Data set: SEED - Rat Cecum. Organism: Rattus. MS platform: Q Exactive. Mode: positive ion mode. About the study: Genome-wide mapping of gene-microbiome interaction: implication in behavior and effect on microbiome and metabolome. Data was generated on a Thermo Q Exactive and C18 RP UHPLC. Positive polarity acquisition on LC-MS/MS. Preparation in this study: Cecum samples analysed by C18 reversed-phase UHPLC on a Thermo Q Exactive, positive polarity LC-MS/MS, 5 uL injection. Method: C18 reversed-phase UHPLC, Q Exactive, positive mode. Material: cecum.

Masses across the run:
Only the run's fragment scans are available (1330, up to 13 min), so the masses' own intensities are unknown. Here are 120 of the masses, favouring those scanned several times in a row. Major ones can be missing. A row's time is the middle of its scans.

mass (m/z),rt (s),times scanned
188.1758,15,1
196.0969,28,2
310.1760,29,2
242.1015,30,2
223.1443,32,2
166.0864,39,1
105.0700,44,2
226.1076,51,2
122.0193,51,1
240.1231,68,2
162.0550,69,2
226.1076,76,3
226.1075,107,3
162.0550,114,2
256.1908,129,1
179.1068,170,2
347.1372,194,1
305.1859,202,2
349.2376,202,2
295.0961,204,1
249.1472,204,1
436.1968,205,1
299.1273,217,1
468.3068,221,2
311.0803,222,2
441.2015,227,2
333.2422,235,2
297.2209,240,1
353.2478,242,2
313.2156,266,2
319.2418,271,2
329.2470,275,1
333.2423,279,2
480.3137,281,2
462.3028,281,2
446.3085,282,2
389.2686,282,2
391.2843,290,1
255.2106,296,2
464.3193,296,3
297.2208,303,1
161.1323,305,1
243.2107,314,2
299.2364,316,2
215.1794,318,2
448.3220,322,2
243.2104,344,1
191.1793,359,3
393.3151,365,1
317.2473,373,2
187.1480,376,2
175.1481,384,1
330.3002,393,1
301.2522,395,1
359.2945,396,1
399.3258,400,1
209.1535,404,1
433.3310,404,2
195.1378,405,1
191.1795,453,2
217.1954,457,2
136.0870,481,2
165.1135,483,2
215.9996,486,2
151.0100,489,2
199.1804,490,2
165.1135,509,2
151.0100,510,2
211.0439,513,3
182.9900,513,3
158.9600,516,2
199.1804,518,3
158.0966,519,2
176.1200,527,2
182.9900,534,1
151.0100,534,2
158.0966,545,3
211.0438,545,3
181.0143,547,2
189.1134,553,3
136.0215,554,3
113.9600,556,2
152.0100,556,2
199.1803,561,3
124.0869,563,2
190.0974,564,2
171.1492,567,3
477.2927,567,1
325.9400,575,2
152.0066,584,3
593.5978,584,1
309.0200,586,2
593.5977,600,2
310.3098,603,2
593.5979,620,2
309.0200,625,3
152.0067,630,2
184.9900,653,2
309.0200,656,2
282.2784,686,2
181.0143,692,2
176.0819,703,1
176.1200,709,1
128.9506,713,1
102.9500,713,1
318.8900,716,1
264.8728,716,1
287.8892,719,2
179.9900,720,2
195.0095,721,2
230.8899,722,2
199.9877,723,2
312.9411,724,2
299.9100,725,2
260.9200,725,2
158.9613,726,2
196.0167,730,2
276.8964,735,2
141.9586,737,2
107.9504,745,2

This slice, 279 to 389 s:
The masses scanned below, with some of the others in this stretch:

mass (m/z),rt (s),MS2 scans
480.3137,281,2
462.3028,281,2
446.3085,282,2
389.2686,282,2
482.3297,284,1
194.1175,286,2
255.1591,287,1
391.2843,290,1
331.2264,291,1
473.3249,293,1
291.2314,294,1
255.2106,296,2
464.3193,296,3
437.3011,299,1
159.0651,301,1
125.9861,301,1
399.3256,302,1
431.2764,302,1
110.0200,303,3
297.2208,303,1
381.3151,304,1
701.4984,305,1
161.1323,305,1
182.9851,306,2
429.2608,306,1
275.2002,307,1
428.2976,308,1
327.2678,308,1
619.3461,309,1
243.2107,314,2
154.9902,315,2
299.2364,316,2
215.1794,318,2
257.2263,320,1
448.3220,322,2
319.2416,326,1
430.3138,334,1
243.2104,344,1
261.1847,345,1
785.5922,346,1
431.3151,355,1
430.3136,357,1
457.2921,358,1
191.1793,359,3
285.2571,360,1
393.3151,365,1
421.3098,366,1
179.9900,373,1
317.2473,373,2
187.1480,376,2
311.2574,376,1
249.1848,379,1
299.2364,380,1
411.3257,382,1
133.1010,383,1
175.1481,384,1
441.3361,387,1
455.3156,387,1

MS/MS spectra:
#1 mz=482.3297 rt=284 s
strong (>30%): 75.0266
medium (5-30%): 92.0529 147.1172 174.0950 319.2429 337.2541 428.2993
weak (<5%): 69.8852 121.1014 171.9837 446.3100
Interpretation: Tentatively CSCCNC(=O)CCC(C)C1CCC2C3C(O)C(O)C4CC(O)CCC4(C)C3CCC12C or a related isomer (C27H47NO4S, [M+H]+). (p = 0.51). Likely class: Steroids and steroid derivatives.
Candidates for C27H47NO4S [M+H]+, with the chance of each: 41% CSCCNC(=O)CCC(C)C1CCC2C3C(O)C(O)C4CC(O)CCC4(C)C3CCC12C; 23% CSCCNC(=O)CCC(C)C1CCC2C3C(O)CC4CC(O)CCC4(C)C3CC(O)C12C; 36% something else
Peak assignments: 75.0266 C3H7S+; 92.0529 C3H10NS+; 121.1014 C9H13+; 147.1172 C11H15+; 174.0950 C8H16NOS+; 319.2429 C24H31+; 428.2993 C27H42NOS+ (loss of 3 H2O); 446.3100 C27H44NO2S+ (loss of 2 H2O)

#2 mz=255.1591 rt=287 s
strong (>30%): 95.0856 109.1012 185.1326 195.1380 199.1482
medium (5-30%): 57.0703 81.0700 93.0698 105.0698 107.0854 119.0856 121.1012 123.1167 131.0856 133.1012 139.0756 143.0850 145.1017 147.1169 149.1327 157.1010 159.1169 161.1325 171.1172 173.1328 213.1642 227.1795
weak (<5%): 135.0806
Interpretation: Likely formula C14H22O4 ([M+H]+, ion C14H23O4+). (p = 0.74).
Peak assignments: 57.0703 C4H9+; 81.0700 C6H9+; 93.0698 C7H9+; 95.0856 C7H11+; 105.0698 C8H9+; 107.0854 C8H11+; 109.1012 C8H13+; 119.0856 C9H11+; 121.1012 C9H13+; 123.1167 C9H15+; 131.0856 C10H11+; 133.1012 C10H13+; 135.0806 C9H11O+; 139.0756 C8H11O2+; 143.0850 C11H11+; 145.1017 C11H13+; 147.1169 C11H15+; 149.1327 C11H17+; 157.1010 C12H13+; 159.1169 C12H15+; 161.1325 C12H17+ (loss of C2H6O4); 171.1172 C13H15+; 173.1328 C13H17+; 195.1380 C12H19O2+ (loss of C2H4O2)

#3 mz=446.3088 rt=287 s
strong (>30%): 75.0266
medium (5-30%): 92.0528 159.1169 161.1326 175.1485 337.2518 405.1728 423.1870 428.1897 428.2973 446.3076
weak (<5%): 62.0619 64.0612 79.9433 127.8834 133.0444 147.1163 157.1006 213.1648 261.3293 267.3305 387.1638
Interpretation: Elutes with scan 1, and the two masses fit one molecule, C27H47NO4S, as [M+H]+ there and [M+H-2H2O]+ here. That would make the ion C27H44NO2S+.
Candidates for C27H45NO3S [M+H-H2O]+, with the chance of each: 14% CSCCNC(=O)CCC(C)C1CCC2C3C(=O)CC4CC(O)CCC4(C)C3CCC12C (in silico); 86% something else
Peak assignments: 75.0266 C3H7S+; 92.0528 C3H10NS+; 147.1163 C11H15+; 159.1169 C12H15+; 161.1326 C12H17+; 175.1485 C13H19+; 213.1648 C16H21+; 337.2518 C24H33O+; 428.2973 C27H42NOS+ (loss of H2O); 446.3076 precursor

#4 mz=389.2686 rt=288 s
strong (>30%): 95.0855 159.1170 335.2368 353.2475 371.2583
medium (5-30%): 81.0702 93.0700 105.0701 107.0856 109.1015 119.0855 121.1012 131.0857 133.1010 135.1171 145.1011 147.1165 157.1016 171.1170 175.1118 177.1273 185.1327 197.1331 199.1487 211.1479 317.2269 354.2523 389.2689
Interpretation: Likely formula C24H40O6 ([M+H-2H2O]+, ion C24H37O4+). (p = 0.81). Likely class: Steroids and steroid derivatives.
Candidates, with the chance of each: 11% 3beta,7alpha,12alpha-Trihydroxychol-5-en-24-oic Acid, CC(CCC(=O)O)C1CCC2C3C(O)C=C4CC(O)CCC4(C)C3CC(O)C12C as [M+H-H2O]+; 5% CC(CCC(=O)O)C1CCC2C3C(O)C(O)C4CC(O)CCC4(C)C3CC(O)C12C as [M+H-2H2O]+; 4% CC(CCC(=O)O)C1CCC2C3C(=O)C(O)C4CC(O)CCC4(C)C3CCC12C as [M+H-H2O]+; 80% something else
Peak assignments: 81.0702 C6H9+; 93.0700 C7H9+; 95.0855 C7H11+; 105.0701 C8H9+; 107.0856 C8H11+; 109.1015 C8H13+; 119.0855 C9H11+; 121.1012 C9H13+; 131.0857 C10H11+; 133.1010 C10H13+; 135.1171 C10H15+; 145.1011 C11H13+; 147.1165 C11H15+; 157.1016 C12H13+; 159.1170 C12H15+; 171.1170 C13H15+; 175.1118 C12H15O+; 177.1273 C12H17O+; 185.1327 C14H17+; 197.1331 C15H17+; 199.1487 C15H19+; 211.1479 C16H19+; 317.2269 C24H29+; 335.2368 C24H31O+ (loss of 3 H2O); 353.2475 C24H33O2+ (loss of 2 H2O); 371.2583 C24H35O3+ (loss of H2O); 389.2689 precursor

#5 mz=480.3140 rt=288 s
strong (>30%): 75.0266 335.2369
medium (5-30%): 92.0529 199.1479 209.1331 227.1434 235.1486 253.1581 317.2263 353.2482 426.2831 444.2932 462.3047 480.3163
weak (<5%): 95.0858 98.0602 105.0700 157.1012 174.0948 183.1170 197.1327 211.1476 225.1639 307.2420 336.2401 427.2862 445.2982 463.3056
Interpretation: Tentatively CSCCNC(=O)CCC(C)C1CCC2C3C(=O)CC4CC(O)CCC4(C)C3CC(O)C12C or a related isomer (C27H45NO4S, [M+H]+). (p = 0.52).
Candidates for C27H45NO4S [M+H]+, with the chance of each: 32% CSCCNC(=O)CCC(C)C1CCC2C3C(=O)CC4CC(O)CCC4(C)C3CC(O)C12C; 68% something else
Peak assignments: 75.0266 C3H7S+; 92.0529 C3H10NS+; 199.1479 C15H19+; 209.1331 C16H17+; 225.1639 C17H21+; 227.1434 C16H19O+; 235.1486 C18H19+; 253.1581 C18H21O+; 317.2263 C24H29+; 335.2369 C24H31O+; 353.2482 C24H33O2+; 426.2831 C27H40NOS+ (loss of 3 H2O); 444.2932 C27H42NO2S+ (loss of 2 H2O); 462.3047 C27H44NO3S+ (loss of H2O); 480.3163 precursor

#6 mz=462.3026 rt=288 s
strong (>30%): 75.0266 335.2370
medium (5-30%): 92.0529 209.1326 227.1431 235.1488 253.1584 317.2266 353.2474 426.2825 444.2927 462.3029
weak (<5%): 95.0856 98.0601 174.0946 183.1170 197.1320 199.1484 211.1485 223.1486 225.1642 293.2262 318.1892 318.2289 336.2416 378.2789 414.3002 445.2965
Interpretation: Comes out with scan 5, and together they fit one molecule, C27H45NO4S, as [M+H]+ there and [M+H-H2O]+ here. Tentatively CSCCNC(=O)CCC(C)C1CCC2C3C(=O)CC4CC(O)CCC4(C)C3CC(O)C12C (C27H45NO4S, [M+H-H2O]+). (p = 0.57).
Candidates for C27H45NO4S [M+H-H2O]+, with the chance of each: 57% CSCCNC(=O)CCC(C)C1CCC2C3C(=O)CC4CC(O)CCC4(C)C3CC(O)C12C; 43% something else
Peak assignments: 75.0266 C3H7S+; 92.0529 C3H10NS+; 98.0601 C5H8NO+; 199.1484 C15H19+; 209.1326 C16H17+; 227.1431 C16H19O+; 235.1488 C18H19+; 253.1584 C18H21O+; 317.2266 C24H29+; 335.2370 C24H31O+; 353.2474 C24H33O2+; 426.2825 C27H40NOS+ (loss of 2 H2O); 444.2927 C27H42NO2S+ (loss of H2O); 462.3029 precursor

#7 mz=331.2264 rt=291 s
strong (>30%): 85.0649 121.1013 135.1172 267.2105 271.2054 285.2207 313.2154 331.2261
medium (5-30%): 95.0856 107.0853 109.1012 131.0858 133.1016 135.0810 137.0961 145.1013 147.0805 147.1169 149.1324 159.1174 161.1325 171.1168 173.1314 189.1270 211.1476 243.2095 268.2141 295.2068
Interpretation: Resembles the [M+H-H2O]+ spectrum of a known compound (CC1(C(=O)O)CCCC2(C)C1CCC13CC(CCC21)C1(CO)OC31, m/z 317.2111); the precursor differs by +CH2. Ion formula C21H31O3+. The link is tentative.
Peak assignments: 95.0856 C7H11+; 107.0853 C8H11+; 109.1012 C8H13+; 121.1013 C9H13+; 131.0858 C10H11+; 133.1016 C10H13+; 135.1172 C10H15+; 145.1013 C11H13+; 147.1169 C11H15+; 149.1324 C11H17+; 159.1174 C12H15+; 161.1325 C12H17+; 171.1168 C13H15+; 189.1270 C13H17O+; 211.1476 C16H19+; 267.2105 C20H27+ (loss of CH2O2 + H2O); 271.2054 C19H27O+ (loss of C2H4O2); 285.2207 C20H29O+ (loss of CH2O2); 295.2068 C21H27O+ (loss of 2 H2O); 313.2154 C21H29O2+ (loss of H2O); 331.2261 precursor

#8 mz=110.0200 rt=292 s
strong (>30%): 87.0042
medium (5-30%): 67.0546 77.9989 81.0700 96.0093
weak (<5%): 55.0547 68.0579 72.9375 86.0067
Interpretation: Likely inorganic or metal-containing ion. This scan alone may not settle the call. (p = 0.90)

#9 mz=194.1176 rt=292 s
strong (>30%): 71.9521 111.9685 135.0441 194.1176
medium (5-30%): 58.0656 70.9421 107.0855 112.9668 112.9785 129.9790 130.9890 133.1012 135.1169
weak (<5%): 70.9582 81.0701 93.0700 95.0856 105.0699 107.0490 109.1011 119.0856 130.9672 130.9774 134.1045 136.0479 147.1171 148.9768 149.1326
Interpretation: Likely formula C11H16NO2 ([M]+, ion C11H16NO2+).

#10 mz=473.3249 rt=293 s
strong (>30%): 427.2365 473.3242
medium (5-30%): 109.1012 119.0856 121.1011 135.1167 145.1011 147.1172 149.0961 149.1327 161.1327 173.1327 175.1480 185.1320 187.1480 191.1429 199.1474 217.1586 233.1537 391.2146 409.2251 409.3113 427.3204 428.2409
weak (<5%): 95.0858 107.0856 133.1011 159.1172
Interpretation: Likely formula C29H44O5 ([M+H]+, ion C29H45O5+). This scan alone may not settle the call. (p = 0.81).
Peak assignments: 95.0858 C7H11+; 107.0856 C8H11+; 109.1012 C8H13+; 119.0856 C9H11+; 121.1011 C9H13+; 133.1011 C10H13+; 135.1167 C10H15+; 145.1011 C11H13+; 147.1172 C11H15+; 149.0961 C10H13O+; 149.1327 C11H17+; 159.1172 C12H15+; 161.1327 C12H17+; 173.1327 C13H17+; 175.1480 C13H19+; 185.1320 C14H17+; 187.1480 C14H19+; 191.1429 C13H19O+; 199.1474 C15H19+; 217.1586 C15H21O+; 233.1537 C15H21O2+; 409.3113 C28H41O2+ (loss of CH2O2 + H2O); 427.3204 C28H43O3+ (loss of CH2O2); 473.3242 precursor

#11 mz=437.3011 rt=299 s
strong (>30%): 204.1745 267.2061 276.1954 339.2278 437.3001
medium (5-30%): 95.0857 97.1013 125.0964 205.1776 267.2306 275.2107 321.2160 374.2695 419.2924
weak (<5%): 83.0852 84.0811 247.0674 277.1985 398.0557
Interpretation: Composition C24H41N2O5+; not identified further. (p = 0.93).
Peak assignments: 84.0811 C5H10N+; 95.0857 C7H11+; 97.1013 C7H13+; 125.0964 C8H13O+; 204.1745 C14H22N+; 267.2061 C15H27N2O2+; 276.1954 C17H26NO2+; 339.2278 C18H31N2O4+ (loss of C6H10O); 374.2695 C23H36NO3+ (loss of CH5NO2); 437.3001 precursor

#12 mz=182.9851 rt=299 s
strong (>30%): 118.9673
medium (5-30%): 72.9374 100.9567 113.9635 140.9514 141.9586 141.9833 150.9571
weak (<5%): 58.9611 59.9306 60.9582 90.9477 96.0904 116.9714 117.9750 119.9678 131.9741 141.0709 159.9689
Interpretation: Likely inorganic or metal-containing ion. (p = 0.80)

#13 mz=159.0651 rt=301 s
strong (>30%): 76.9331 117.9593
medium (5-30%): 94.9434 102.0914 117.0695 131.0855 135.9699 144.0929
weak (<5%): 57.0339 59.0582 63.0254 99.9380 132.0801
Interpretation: Likely inorganic or metal-containing ion. This scan alone may not settle the call. (p = 0.78)

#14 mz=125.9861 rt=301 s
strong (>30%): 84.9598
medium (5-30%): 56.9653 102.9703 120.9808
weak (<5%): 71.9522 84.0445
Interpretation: Reads as calcium adduct ion (CaC3H4NO2+). (p = 0.65)

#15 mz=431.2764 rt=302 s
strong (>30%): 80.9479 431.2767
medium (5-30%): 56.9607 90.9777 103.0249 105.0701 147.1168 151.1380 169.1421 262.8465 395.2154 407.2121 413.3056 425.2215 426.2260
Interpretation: Composition C24H40NaO5+; not identified further. This scan alone may not settle the call. Some main peaks are unassigned, so the spectrum may be mixed.

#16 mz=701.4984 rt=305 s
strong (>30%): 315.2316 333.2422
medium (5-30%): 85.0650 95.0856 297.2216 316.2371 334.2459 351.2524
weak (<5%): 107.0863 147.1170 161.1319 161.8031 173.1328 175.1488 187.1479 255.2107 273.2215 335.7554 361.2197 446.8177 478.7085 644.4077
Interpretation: Ion formula probably C42H69O8+. (p = 0.78). Likely class: Steroids and steroid derivatives.
Peak assignments: 85.0650 C5H9O+; 95.0856 C7H11+; 147.1170 C11H15+; 161.1319 C12H17+; 255.2107 C19H27+; 297.2216 C21H29O+; 315.2316 C21H31O2+; 333.2422 C21H33O3+; 351.2524 C21H35O4+

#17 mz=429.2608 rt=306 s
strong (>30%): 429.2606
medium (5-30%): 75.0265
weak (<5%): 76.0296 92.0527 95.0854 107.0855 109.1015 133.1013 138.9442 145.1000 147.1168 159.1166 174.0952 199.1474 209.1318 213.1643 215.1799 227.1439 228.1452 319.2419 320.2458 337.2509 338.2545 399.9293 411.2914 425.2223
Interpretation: Ion formula probably C24H38NaO5+. This scan alone may not settle the call.

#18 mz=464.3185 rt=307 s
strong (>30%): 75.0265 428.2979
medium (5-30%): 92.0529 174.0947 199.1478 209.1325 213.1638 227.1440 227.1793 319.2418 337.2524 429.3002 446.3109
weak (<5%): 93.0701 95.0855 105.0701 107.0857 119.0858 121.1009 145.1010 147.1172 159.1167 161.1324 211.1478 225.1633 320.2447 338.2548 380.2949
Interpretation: Tentatively CSCCNC(=O)CCC(C)C1CCC2C3C(O)CC4CC(O)CCC4(C)C3CC(O)C12C (C27H47NO4S, [M+H-H2O]+). (p = 0.57). Likely class: Steroids and steroid derivatives.
Candidates for C27H47NO4S [M+H-H2O]+, with the chance of each: 57% CSCCNC(=O)CCC(C)C1CCC2C3C(O)CC4CC(O)CCC4(C)C3CC(O)C12C; 9% CSCCNC(=O)CCC(C)C1CCC2C3C(O)C(O)C4CC(O)CCC4(C)C3CCC12C; 34% something else
Peak assignments: 75.0265 C3H7S+; 92.0529 C3H10NS+; 107.0857 C8H11+; 174.0947 C8H16NOS+; 199.1478 C15H19+; 209.1325 C16H17+; 213.1638 C16H21+; 227.1440 C16H19O+; 227.1793 C17H23+; 319.2418 C24H31+; 337.2524 C24H33O+; 428.2979 C27H42NOS+ (loss of 2 H2O)

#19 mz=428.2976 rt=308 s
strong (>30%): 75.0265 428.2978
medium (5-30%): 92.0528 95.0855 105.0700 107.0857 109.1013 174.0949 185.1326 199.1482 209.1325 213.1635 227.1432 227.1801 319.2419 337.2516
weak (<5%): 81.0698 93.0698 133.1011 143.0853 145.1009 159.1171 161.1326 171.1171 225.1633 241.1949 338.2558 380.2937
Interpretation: Ion formula probably C27H42NOS+. (p = 0.51).
Candidates for C27H45NO3S [M+H-2H2O]+, with the chance of each: 19% CSCCNC(=O)CCC(C)C1CCC2C3C=CC4CC(O)CCC4(C)C3CC(O)C12C (in silico); 81% something else
Peak assignments: 75.0265 C3H7S+; 81.0698 C6H9+; 92.0528 C3H10NS+; 95.0855 C7H11+; 105.0700 C8H9+; 107.0857 C8H11+; 109.1013 C8H13+; 145.1009 C11H13+; 159.1171 C12H15+; 161.1326 C12H17+; 174.0949 C8H16NOS+; 185.1326 C14H17+; 199.1482 C15H19+; 209.1325 C16H17+; 213.1635 C16H21+; 225.1633 C17H21+; 227.1432 C16H19O+; 227.1801 C17H23+; 241.1949 C18H25+; 319.2419 C24H31+; 337.2516 C24H33O+ (loss of C3H9NS); 380.2937 C26H38NO+ (loss of CH4S); 428.2978 precursor

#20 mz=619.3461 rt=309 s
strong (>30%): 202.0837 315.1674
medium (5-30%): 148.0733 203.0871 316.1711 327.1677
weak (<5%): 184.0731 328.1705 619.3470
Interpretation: Likely Stercobilinogen, CCC1C(=O)NC(Cc2[nH]c(Cc3[nH]c(CC4NC(=O)C(C)C4CC)c(C)c3CCC(=O)O)c(CCC(=O)O)c2C)C1C (C33H48N4O6, [M+Na]+). (p = 0.77).
Candidates for C33H48N4O6 [M+Na]+, with the chance of each: 77% Stercobilinogen, CCC1C(=O)NC(Cc2[nH]c(Cc3[nH]c(CC4NC(=O)C(C)C4CC)c(C)c3CCC(=O)O)c(CCC(=O)O)c2C)C1C; 23% something else
Peak assignments: 148.0733 C7H11NNaO+; 202.0837 C10H13NNaO2+; 327.1677 C17H24N2NaO3+; 619.3470 precursor

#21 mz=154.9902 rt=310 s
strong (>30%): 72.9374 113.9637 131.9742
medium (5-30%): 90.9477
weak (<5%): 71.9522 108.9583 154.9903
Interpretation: Likely inorganic or metal-containing ion. (p = 0.80)

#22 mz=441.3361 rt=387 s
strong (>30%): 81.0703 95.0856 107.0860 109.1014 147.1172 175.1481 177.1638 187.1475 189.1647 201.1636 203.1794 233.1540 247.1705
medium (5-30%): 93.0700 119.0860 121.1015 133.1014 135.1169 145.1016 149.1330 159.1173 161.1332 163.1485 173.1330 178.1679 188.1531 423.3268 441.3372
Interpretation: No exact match. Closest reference: Betulonic acid, C=C(C)C1CCC2(C(=O)O)CCC3(C)C(CCC4C5(C)CCC(=O)C(C)(C)C5CCC43C)C12 ([M+H]+ 455.3520), shifted by -14.0157 (-CH2). Likely C29H44O3, observed as [M+H]+. The formula is firmer than the structure.
Peak assignments: 81.0703 C6H9+; 93.0700 C7H9+; 95.0856 C7H11+; 107.0860 C8H11+; 109.1014 C8H13+; 119.0860 C9H11+; 121.1015 C9H13+; 133.1014 C10H13+; 135.1169 C10H15+; 145.1016 C11H13+; 147.1172 C11H15+; 149.1330 C11H17+; 159.1173 C12H15+; 161.1332 C12H17+; 163.1485 C12H19+; 173.1330 C13H17+; 175.1481 C13H19+; 177.1638 C13H21+; 187.1475 C14H19+; 189.1647 C14H21+; 201.1636 C15H21+; 203.1794 C15H23+; 233.1540 C15H21O2+; 423.3268 C29H43O2+ (loss of H2O); 441.3372 precursor

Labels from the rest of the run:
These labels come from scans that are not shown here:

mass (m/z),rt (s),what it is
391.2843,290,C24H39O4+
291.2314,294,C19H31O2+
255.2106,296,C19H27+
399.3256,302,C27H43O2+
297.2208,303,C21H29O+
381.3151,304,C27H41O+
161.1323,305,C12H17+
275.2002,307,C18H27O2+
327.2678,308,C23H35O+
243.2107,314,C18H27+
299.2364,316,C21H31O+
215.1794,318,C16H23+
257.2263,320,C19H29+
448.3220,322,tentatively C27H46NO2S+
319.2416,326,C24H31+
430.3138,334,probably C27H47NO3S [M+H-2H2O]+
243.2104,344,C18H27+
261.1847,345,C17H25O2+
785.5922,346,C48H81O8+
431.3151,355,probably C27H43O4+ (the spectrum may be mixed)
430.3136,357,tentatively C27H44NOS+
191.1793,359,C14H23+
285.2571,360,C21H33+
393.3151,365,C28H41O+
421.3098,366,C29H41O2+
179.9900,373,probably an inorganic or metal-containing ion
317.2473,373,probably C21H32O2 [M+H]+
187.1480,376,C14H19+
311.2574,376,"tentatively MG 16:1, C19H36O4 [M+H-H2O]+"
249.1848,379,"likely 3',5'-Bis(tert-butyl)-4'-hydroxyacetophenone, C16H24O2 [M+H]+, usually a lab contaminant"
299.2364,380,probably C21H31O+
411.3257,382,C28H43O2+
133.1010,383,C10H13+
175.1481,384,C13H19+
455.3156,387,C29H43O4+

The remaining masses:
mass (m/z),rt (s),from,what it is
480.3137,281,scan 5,"tentatively CSCCNC(=O)CCC(C)C1CCC2C3C(=O)CC4CC(O)CCC4(C)C3CC(O)C12C or an isomer, C27H45NO4S [M+H]+"
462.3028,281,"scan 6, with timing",probably [M+H-H2O]+ of the molecule that gives 480.3137 (C27H45NO4S)
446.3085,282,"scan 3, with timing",probably [M+H-2H2O]+ of the molecule that gives 482.3297 (C27H47NO4S)
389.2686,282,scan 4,probably C24H40O6 [M+H-2H2O]+
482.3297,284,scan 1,"tentatively CSCCNC(=O)CCC(C)C1CCC2C3C(O)C(O)C4CC(O)CCC4(C)C3CCC12C or an isomer, C27H47NO4S [M+H]+"
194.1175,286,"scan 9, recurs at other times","probably C11H16NO2 [M]+ (perhaps background, or a peak's tail)"
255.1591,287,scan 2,probably C14H22O4 [M+H]+
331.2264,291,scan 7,C21H31O3+
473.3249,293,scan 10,probably C29H44O5 [M+H]+
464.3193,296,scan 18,"tentatively CSCCNC(=O)CCC(C)C1CCC2C3C(O)CC4CC(O)CCC4(C)C3CC(O)C12C, C27H47NO4S [M+H-H2O]+"
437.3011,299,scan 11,C24H41N2O5+
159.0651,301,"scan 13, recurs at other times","probably an inorganic or metal-containing ion (perhaps background, or a peak's tail)"
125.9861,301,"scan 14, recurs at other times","probably a calcium adduct ion (perhaps background, or a peak's tail)"
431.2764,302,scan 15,probably C24H40NaO5+ (the spectrum may be mixed)
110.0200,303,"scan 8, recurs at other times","probably an inorganic or metal-containing ion (perhaps background, or a peak's tail)"
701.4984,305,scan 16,tentatively C42H69O8+
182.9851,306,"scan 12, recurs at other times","probably an inorganic or metal-containing ion (perhaps background, or a peak's tail)"
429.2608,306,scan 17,tentatively C24H38NaO5+
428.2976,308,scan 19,tentatively C27H42NOS+
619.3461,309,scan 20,"likely Stercobilinogen, C33H48N4O6 [M+Na]+"
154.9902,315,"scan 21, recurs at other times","probably an inorganic or metal-containing ion (perhaps background, or a peak's tail)"
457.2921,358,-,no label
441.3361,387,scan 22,probably C29H44O3 [M+H]+

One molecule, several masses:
- At 281 s, 2 masses probably come from one molecule, tentatively CSCCNC(=O)CCC(C)C1CCC2C3C(=O)CC4CC(O)CCC4(C)C3CC(O)C12C or an isomer (C27H45NO4S): 480.3137 [M+H]+ and 462.3028 [M+H-H2O]+.
- At 284 s, 2 masses probably come from one molecule, tentatively CSCCNC(=O)CCC(C)C1CCC2C3C(O)C(O)C4CC(O)CCC4(C)C3CCC12C or an isomer (C27H47NO4S): 482.3297 [M+H]+ and 446.3085 [M+H-2H2O]+.